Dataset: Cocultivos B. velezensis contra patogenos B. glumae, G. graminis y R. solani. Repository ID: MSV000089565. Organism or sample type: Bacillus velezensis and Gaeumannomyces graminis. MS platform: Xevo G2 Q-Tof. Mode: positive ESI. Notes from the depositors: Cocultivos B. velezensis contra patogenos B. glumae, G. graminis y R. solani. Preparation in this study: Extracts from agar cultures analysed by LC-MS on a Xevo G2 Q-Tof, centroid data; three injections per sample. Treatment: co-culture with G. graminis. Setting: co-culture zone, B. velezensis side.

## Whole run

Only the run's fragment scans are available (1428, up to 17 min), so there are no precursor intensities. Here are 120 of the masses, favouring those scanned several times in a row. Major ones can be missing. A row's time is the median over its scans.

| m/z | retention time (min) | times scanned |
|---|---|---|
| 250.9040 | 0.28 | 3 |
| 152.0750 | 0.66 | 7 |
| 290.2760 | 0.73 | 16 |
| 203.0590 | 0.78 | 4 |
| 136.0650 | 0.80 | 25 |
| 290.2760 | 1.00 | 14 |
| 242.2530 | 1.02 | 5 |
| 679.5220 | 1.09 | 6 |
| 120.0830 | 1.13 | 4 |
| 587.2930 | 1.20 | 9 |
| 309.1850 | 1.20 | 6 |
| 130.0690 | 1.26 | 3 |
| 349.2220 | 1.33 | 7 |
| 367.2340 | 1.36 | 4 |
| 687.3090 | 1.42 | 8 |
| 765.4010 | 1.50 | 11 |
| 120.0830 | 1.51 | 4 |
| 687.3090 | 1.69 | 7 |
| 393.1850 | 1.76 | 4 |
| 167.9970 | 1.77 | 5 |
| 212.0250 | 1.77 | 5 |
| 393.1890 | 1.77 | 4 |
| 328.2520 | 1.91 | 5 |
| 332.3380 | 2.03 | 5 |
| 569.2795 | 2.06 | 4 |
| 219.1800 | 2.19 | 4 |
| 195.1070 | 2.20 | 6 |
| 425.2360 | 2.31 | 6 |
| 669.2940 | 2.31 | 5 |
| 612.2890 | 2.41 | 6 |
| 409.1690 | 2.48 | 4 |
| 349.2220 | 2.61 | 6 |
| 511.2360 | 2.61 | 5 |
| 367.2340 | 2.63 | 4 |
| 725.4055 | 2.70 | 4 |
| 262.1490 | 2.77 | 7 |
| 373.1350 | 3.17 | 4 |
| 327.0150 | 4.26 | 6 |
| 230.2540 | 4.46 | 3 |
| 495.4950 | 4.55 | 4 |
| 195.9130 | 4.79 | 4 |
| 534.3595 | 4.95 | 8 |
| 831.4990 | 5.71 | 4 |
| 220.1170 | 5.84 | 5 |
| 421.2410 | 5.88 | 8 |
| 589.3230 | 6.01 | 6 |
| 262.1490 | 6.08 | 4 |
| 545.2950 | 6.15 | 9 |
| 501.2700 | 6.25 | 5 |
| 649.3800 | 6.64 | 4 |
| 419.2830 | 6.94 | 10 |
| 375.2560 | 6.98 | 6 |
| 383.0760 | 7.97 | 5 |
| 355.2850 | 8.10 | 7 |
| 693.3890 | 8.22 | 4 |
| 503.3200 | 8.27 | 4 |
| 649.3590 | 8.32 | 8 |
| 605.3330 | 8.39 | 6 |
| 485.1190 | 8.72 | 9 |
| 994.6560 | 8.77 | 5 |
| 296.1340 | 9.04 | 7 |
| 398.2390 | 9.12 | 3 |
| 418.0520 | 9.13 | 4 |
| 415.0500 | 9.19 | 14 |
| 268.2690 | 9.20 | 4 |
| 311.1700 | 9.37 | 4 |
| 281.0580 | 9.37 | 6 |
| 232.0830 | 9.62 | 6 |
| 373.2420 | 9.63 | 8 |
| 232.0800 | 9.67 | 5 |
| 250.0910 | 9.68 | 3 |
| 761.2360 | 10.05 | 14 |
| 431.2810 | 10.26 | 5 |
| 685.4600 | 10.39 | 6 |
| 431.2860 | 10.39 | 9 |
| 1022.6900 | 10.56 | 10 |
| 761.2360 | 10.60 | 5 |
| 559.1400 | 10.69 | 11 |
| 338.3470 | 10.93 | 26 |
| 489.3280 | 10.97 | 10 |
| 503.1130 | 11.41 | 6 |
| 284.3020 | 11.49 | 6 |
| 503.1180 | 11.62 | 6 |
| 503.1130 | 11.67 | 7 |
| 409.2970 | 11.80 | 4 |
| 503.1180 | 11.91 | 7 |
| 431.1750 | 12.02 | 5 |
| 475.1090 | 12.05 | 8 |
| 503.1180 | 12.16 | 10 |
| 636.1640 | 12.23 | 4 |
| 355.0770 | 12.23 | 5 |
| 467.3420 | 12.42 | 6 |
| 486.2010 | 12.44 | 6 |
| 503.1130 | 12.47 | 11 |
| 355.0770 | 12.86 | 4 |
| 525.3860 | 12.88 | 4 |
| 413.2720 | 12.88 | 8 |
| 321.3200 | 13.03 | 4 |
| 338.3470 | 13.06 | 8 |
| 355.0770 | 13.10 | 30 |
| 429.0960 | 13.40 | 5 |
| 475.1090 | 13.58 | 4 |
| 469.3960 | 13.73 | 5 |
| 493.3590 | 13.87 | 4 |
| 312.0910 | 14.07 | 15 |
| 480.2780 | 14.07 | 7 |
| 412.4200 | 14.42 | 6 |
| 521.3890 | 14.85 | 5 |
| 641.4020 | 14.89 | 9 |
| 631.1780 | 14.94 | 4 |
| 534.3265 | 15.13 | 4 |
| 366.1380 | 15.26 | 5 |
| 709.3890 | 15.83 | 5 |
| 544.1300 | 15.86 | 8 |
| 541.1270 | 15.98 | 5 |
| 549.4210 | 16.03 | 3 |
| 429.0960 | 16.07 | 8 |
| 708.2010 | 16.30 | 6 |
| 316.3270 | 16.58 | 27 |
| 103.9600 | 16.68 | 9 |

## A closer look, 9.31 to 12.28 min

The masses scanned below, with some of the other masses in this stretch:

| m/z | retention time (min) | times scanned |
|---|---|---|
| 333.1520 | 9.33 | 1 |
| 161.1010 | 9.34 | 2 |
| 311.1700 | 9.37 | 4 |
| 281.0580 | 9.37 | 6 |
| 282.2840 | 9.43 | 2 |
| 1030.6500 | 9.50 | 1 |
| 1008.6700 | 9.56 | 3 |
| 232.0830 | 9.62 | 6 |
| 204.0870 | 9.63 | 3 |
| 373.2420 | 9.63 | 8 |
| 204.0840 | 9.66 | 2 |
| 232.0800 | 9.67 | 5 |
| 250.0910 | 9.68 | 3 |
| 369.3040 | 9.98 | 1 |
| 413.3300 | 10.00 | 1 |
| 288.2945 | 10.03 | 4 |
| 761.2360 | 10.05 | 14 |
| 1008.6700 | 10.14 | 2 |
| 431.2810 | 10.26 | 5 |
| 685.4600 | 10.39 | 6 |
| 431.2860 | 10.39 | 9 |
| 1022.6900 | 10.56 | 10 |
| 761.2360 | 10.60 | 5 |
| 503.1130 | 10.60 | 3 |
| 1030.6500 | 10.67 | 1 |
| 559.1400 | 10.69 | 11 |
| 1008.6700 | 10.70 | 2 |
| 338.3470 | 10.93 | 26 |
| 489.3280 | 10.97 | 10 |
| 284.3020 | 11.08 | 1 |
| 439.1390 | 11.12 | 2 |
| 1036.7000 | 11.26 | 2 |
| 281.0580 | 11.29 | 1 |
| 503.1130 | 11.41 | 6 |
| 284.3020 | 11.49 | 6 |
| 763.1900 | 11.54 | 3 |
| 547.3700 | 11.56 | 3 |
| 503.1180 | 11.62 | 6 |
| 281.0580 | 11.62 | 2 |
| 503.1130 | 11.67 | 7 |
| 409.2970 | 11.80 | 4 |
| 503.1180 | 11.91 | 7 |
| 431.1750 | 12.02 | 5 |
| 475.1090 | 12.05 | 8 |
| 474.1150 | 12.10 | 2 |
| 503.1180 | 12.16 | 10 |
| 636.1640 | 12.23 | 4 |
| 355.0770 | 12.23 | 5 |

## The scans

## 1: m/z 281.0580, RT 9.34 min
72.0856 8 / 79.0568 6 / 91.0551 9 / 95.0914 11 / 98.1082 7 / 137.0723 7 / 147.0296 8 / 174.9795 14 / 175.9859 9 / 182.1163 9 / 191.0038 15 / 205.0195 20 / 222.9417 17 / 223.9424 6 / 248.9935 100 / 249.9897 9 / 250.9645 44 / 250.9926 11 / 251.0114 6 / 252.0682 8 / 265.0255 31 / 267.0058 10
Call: By mass alone: 91.0551 C7H7+.

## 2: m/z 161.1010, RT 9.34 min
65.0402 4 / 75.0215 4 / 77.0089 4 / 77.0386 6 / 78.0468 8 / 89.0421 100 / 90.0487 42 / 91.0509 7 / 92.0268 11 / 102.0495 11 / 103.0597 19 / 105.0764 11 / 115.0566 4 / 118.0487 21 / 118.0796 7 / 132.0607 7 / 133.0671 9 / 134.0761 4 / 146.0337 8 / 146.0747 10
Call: Best ion formula, uncertain: C8H17OS+. Estimated probability 0.59.
Peak assignments:
  89.0421 = C4H9S+

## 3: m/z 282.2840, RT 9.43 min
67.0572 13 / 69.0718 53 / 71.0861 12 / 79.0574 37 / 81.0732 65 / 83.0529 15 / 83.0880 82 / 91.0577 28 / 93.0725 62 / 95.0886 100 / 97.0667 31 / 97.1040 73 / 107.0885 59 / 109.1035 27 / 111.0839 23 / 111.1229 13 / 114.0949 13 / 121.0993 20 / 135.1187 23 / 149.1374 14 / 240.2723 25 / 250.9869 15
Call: Mass differences fit C2H2O to 240.2723. By mass alone: 71.0861 C5H11+.

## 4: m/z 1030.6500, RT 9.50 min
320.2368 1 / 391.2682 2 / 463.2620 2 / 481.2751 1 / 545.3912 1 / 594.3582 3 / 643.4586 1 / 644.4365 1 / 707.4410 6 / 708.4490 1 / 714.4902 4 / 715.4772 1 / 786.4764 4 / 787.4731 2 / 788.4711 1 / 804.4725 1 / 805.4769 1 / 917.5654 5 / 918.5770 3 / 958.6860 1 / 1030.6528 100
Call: Tentatively Surfactin A, CC(C)CCCCCCCC1CC(=O)NC(CCC(=O)O)C(=O)NC(CC(C)C)C(=O)NC(CC(C)C)C(=O)NC(C(C)C)C(=O)NC(CC(=O)O)C(=O)NC(CC(C)C)C(=O)NC(CC(C)C)C(=O)O1 or a related isomer (C51H89N7O13, [M+Na]+). This ion alone may not settle the call. Estimated probability 0.67.

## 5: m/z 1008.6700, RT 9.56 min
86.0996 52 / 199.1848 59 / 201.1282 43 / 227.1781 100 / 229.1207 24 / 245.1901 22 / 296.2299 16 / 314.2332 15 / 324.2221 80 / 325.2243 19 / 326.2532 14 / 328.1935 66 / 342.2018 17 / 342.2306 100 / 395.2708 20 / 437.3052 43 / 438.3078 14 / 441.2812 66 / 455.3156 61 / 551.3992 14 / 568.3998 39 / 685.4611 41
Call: Elutes with scan 4, and together they fit one molecule, C51H89N7O13, as [M+Na]+ there and [M+H]+ here. Tentatively Surfactin A, CC(C)CCCCCCCC1CC(=O)NC(CCC(=O)O)C(=O)NC(CC(C)C)C(=O)NC(CC(C)C)C(=O)NC(C(C)C)C(=O)NC(CC(=O)O)C(=O)NC(CC(C)C)C(=O)NC(CC(C)C)C(=O)O1 or a related isomer (C51H89N7O13, [M+H]+). A better scan would help confirm this. Estimated probability 0.67.
Peak assignments:
  328.1935 = C20H26NO3+
  326.2532 = C11H32N7O4+
  296.2299 = C11H30N5O4+
  245.1901 = C15H23N3+•
  227.1781 = C12H23N2O2+
  201.1282 = C14H17O+

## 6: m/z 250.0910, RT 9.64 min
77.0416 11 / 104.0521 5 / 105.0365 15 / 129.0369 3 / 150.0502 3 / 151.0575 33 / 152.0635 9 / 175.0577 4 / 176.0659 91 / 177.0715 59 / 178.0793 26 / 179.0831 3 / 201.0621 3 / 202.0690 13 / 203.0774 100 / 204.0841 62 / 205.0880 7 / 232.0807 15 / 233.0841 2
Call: Mass differences fit H2O to 232.0807, CH2O2 to 204.0841.

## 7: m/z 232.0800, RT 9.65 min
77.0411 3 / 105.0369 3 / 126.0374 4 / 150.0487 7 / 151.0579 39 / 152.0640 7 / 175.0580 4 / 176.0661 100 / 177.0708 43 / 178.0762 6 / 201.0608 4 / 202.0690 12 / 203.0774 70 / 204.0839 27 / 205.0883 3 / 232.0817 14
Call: Mass differences fit CO to 204.0839, CH2O to 202.0690.

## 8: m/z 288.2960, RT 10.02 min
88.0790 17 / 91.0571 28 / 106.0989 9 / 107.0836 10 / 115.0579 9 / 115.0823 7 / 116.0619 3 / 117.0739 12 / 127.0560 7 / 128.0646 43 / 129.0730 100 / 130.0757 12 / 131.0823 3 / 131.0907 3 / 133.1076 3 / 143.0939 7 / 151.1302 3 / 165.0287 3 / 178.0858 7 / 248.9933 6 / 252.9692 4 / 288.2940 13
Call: Unknown.

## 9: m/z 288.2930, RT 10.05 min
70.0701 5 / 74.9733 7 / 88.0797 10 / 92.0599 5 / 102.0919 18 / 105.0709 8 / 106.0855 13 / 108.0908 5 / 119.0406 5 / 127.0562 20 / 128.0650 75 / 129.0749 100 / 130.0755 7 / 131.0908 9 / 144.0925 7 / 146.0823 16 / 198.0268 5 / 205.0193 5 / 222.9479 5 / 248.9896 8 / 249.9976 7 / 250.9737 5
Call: Unknown.

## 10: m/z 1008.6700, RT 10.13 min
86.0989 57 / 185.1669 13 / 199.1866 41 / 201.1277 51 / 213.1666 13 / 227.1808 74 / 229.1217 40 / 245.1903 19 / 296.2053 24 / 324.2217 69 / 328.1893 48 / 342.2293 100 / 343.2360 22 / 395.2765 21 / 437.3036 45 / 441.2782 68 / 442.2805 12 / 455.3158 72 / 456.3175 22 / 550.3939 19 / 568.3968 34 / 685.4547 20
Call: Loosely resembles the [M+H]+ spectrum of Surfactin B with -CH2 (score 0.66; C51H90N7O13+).

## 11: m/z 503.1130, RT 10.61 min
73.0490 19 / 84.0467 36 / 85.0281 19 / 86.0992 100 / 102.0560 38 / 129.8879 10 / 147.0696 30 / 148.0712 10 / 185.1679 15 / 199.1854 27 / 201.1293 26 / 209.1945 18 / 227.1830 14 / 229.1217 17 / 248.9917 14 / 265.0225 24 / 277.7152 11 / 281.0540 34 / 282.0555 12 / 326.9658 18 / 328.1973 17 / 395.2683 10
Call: By mass alone: 102.0560 C4H8NO2+.

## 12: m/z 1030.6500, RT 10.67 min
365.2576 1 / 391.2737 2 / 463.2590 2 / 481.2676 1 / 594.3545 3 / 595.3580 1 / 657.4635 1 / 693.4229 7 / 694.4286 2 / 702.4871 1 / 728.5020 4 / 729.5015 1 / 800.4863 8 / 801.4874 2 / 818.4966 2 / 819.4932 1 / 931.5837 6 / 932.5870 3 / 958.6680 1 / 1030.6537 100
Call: Ion C51H89N7NaO13+, likely [M+Na]+ of C51H89N7O13; structure open. Estimated probability 0.96. Likely class: Peptidomimetics.
Possible structures for C51H89N7O13 [M+Na]+ (probability):
  CC(C)CCCCCCCCC1CC(=O)NC(CCC(=O)O)C(=O)NC(CC(C)C)C(=O)NC(CC(C)C)C(=O)NC(C(C)C)C(=O)NC(CC(=O)O)C(=O)NC(CC(C)C)C(=O)NC(C(C)C)C(=O)O1 0.21
  CCC(C)CCCCCCCC1CC(=O)NC(CCC(=O)O)C(=O)NC(CC(C)C)C(=O)NC(CC(C)C)C(=O)NC(C(C)C)C(=O)NC(CC(=O)O)C(=O)NC(CC(C)C)C(=O)NC(C(C)C)C(=O)O1 0.05
  none of these 0.74

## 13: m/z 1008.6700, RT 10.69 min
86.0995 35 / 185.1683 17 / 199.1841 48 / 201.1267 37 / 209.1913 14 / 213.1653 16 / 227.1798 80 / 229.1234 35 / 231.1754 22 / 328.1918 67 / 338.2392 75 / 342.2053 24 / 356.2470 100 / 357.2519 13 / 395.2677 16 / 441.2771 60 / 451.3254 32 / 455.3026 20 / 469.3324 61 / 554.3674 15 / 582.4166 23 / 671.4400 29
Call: Elutes with scan 12, and together they fit one molecule, C51H89N7O13, as [M+Na]+ there and [M+H]+ here. Tentatively Digyalipopeptide A, CC(C)CCCCCCCCCC1CC(=O)NC(CCC(=O)O)C(=O)NC(C(C)C)C(=O)NC(CC(=O)O)C(=O)NC(CC(C)C)C(=O)NC(C(C)C)C(=O)NC(CC(C)C)C(=O)NC(C(C)C)C(=O)O1 or a related isomer (C51H89N7O13, [M+H]+). Estimated probability 0.52. Likely class: Peptidomimetics. This ion alone may not settle the call.
Peak assignments:
  338.2392 = C22H30N2O+•
  231.1754 = C16H23O+
  229.1234 = C15H17O2+
  213.1653 = C16H21+
  209.1913 = C14H25O+
  201.1267 = C12H15N3+•

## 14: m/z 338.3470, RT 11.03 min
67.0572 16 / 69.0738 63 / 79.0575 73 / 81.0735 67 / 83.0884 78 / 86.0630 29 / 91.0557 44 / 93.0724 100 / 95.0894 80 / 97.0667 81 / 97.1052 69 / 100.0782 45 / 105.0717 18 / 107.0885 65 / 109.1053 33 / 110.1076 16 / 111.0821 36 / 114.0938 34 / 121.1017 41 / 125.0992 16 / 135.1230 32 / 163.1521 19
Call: By mass alone: 121.1017 C9H13+.

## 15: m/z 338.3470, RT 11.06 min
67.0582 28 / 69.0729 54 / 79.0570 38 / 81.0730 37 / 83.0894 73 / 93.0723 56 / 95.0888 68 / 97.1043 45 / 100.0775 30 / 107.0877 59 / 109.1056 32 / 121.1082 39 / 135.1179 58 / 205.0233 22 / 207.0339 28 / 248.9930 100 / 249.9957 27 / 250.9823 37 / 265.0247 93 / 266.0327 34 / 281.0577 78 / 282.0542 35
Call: By mass alone: 135.1179 C10H15+.

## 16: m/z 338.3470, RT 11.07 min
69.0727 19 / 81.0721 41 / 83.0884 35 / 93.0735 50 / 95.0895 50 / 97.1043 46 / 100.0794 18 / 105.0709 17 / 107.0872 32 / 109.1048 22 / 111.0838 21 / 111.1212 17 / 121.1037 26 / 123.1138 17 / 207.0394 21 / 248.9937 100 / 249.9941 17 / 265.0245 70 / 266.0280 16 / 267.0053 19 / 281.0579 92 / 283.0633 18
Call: By mass alone: 105.0709 C8H9+.

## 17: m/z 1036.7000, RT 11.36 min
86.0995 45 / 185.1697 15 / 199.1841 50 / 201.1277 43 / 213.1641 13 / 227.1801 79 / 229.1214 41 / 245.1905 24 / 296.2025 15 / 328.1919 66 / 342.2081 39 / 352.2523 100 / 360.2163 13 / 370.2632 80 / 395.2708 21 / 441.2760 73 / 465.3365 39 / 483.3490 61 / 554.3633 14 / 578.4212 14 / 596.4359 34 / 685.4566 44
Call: Ion C53H94N7O13+, likely [M+H]+ of C53H93N7O13; structure open. Estimated probability 0.96.
Possible structures for C53H93N7O13 [M+H]+ (probability):
  Surfactin C, CC(C)CCCCCCCCCC1CC(O)=NC(CCC(=O)O)C(O)=NC(CC(C)C)C(O)=NC(CC(C)C)C(O)=NC(C(C)C)C(O)=NC(CC(=O)O)C(O)=NC(CC(C)C)C(O)=NC(CC(C)C)C(=O)O1 0.11
  CCCCCCCCCCCCC1CC(=O)NC(CCC(=O)O)C(=O)NC(CC(C)C)C(=O)NC(CC(C)C)C(=O)NC(C(C)C)C(=O)NC(CC(=O)O)C(=O)NC(CC(C)C)C(=O)NC(CC(C)C)C(=O)O1 0.11
  CCC(C)CCCCCCCCC1CC(O)=NC(CCC(=O)O)C(O)=NC(CC(C)C)C(O)=NC(CC(C)C)C(O)=NC(C(C)C)C(O)=NC(CC(=O)O)C(O)=NC(CC(C)C)C(O)=NC(CC(C)C)C(=O)O1 0.06
  CC(C)CCCCCCCCCCC1OC(=O)C(CC(C)C)NC(=O)C(CC(C)C)NC(=O)C(CC(=O)O)NC(=O)C(C(C)C)NC(=O)C(CC(C)C)NC(=O)C(CC(C)C)NC(=O)C(CCC(=O)O)NC1=O 0.04
  none of these 0.68
Peak assignments:
  370.2632 = C21H32N5O+
  342.2081 = C21H28NO3+
  296.2025 = C20H26NO+
  245.1905 = C15H23N3+•
  229.1214 = C11H13N6+
  227.1801 = C17H23+
  201.1277 = C12H15N3+•

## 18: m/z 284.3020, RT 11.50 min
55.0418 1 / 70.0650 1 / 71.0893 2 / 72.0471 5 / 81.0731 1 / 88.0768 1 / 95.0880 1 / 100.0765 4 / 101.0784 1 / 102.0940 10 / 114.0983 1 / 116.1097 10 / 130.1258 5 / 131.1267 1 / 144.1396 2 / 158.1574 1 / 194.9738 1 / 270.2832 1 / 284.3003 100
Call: By mass alone: 70.0650 C4H8N+.

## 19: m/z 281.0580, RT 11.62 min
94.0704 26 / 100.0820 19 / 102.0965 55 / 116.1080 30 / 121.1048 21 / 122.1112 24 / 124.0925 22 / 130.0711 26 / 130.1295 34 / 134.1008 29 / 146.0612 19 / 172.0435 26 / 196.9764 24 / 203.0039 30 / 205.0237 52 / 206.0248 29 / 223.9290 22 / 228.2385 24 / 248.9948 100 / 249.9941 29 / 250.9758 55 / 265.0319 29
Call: Mass differences fit C2H5NO2 to 206.0248.

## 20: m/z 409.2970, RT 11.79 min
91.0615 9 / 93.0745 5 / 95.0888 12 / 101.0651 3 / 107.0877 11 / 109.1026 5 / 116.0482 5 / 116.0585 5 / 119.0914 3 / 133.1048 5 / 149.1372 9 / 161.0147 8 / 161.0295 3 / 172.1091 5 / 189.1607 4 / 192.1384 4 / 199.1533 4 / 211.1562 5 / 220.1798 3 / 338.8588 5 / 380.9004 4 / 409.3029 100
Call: By mass alone: 172.1091 C7H14N3O2+, 109.1026 C8H13+.

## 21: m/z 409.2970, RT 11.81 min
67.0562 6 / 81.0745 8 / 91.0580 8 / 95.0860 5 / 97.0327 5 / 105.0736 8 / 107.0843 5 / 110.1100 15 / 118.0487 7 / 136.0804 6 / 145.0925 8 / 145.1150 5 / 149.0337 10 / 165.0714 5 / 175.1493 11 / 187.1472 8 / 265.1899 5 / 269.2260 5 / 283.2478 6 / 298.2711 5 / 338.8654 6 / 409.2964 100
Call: Best ion formula, uncertain: C24H41O5+. A better scan would help confirm this.

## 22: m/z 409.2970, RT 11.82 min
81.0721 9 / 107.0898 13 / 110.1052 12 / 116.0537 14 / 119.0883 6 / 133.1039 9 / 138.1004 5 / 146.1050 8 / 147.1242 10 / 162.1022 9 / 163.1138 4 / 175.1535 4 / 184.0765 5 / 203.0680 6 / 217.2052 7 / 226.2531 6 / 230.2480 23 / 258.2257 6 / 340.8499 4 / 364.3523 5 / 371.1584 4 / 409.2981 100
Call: Best ion formula, uncertain: C24H41O5+. A better scan would help confirm this.

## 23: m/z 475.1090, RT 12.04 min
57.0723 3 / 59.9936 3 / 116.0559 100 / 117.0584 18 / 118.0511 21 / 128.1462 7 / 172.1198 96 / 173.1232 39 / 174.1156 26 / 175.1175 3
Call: By mass alone: 172.1198 C6H14N5O+, 118.0511 C4H8NO3+.

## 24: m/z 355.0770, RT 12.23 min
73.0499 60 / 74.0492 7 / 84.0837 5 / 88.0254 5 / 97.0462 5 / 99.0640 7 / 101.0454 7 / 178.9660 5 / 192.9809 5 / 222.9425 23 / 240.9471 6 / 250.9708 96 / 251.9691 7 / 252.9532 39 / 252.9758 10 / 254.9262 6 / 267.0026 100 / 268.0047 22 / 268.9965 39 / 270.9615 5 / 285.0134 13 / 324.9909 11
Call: Likely inorganic or metal-containing ion. Estimated probability 0.80.

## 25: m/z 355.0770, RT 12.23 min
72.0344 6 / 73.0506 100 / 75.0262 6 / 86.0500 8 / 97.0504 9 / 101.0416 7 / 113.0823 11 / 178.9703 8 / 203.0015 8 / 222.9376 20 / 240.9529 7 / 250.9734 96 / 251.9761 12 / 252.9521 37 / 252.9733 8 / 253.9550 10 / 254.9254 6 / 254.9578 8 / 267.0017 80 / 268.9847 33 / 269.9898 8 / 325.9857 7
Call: Likely inorganic or metal-containing ion. Estimated probability 0.80.

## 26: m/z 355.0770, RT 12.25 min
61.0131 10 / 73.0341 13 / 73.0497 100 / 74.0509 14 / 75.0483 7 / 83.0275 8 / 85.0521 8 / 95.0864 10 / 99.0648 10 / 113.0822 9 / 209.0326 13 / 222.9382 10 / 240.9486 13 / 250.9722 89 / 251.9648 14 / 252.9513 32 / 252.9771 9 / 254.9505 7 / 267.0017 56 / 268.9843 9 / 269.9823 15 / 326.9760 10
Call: Likely inorganic or metal-containing ion. Estimated probability 0.80.

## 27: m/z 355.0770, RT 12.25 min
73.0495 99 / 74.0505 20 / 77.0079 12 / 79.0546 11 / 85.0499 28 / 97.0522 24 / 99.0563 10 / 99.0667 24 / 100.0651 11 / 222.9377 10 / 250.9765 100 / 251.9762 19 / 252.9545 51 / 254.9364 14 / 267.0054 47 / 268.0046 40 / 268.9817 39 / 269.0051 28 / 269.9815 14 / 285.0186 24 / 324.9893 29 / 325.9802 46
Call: Likely inorganic or metal-containing ion. A better scan would help confirm this. Estimated probability 0.78.

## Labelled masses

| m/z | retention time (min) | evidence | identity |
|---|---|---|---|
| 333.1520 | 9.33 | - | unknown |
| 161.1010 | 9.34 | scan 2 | tentatively C8H17OS+ |
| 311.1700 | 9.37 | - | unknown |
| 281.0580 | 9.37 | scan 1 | unknown |
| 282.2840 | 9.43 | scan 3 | unknown |
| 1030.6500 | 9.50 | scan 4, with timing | probably [M+Na]+ of the molecule that gives 1008.6700 (tentatively Surfactin A or an isomer) |
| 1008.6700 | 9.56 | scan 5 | tentatively Surfactin A or an isomer, C51H89N7O13 [M+H]+ |
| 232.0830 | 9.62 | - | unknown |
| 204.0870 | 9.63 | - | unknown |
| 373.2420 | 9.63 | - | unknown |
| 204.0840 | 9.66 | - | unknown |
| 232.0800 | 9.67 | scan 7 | unknown |
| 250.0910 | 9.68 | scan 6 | unknown |
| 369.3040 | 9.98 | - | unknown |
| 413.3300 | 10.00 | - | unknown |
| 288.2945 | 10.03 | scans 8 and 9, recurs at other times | unknown (perhaps background, or a peak's tail) |
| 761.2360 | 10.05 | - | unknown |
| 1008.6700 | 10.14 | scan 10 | unknown |
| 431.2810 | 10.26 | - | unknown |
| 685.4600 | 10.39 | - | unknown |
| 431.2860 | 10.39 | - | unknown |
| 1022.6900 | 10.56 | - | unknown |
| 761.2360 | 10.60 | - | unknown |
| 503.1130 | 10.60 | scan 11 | unknown |
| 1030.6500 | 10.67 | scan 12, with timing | probably [M+Na]+ of the molecule that gives 1008.6700 (tentatively Digyalipopeptide A or an isomer) |
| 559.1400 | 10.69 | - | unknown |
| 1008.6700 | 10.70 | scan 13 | tentatively Digyalipopeptide A or an isomer, C51H89N7O13 [M+H]+ |
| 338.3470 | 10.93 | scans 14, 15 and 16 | unknown |
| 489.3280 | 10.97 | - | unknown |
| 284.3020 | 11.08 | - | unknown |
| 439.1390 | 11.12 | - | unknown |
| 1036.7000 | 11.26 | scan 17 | probably C53H93N7O13 [M+H]+ |
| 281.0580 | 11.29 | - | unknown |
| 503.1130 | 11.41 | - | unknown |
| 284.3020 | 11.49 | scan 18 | unknown |
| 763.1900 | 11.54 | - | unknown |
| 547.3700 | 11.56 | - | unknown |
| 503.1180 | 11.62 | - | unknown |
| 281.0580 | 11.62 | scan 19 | unknown |
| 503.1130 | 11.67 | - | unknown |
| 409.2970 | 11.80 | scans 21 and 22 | tentatively C24H41O5+ |
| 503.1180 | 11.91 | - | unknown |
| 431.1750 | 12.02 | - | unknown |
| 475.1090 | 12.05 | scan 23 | unknown |
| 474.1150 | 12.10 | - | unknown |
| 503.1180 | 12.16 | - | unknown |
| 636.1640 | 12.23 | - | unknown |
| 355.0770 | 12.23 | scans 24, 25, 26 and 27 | probably an inorganic or metal-containing ion |

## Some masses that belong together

- At 9.56 min, 2 masses probably come from one molecule, tentatively Surfactin A or an isomer (C51H89N7O13): 1008.6700 [M+H]+ and 1030.6500 [M+Na]+.
- At 10.70 min, 2 masses probably come from one molecule, tentatively Digyalipopeptide A or an isomer (C51H89N7O13): 1008.6700 [M+H]+ and 1030.6500 [M+Na]+.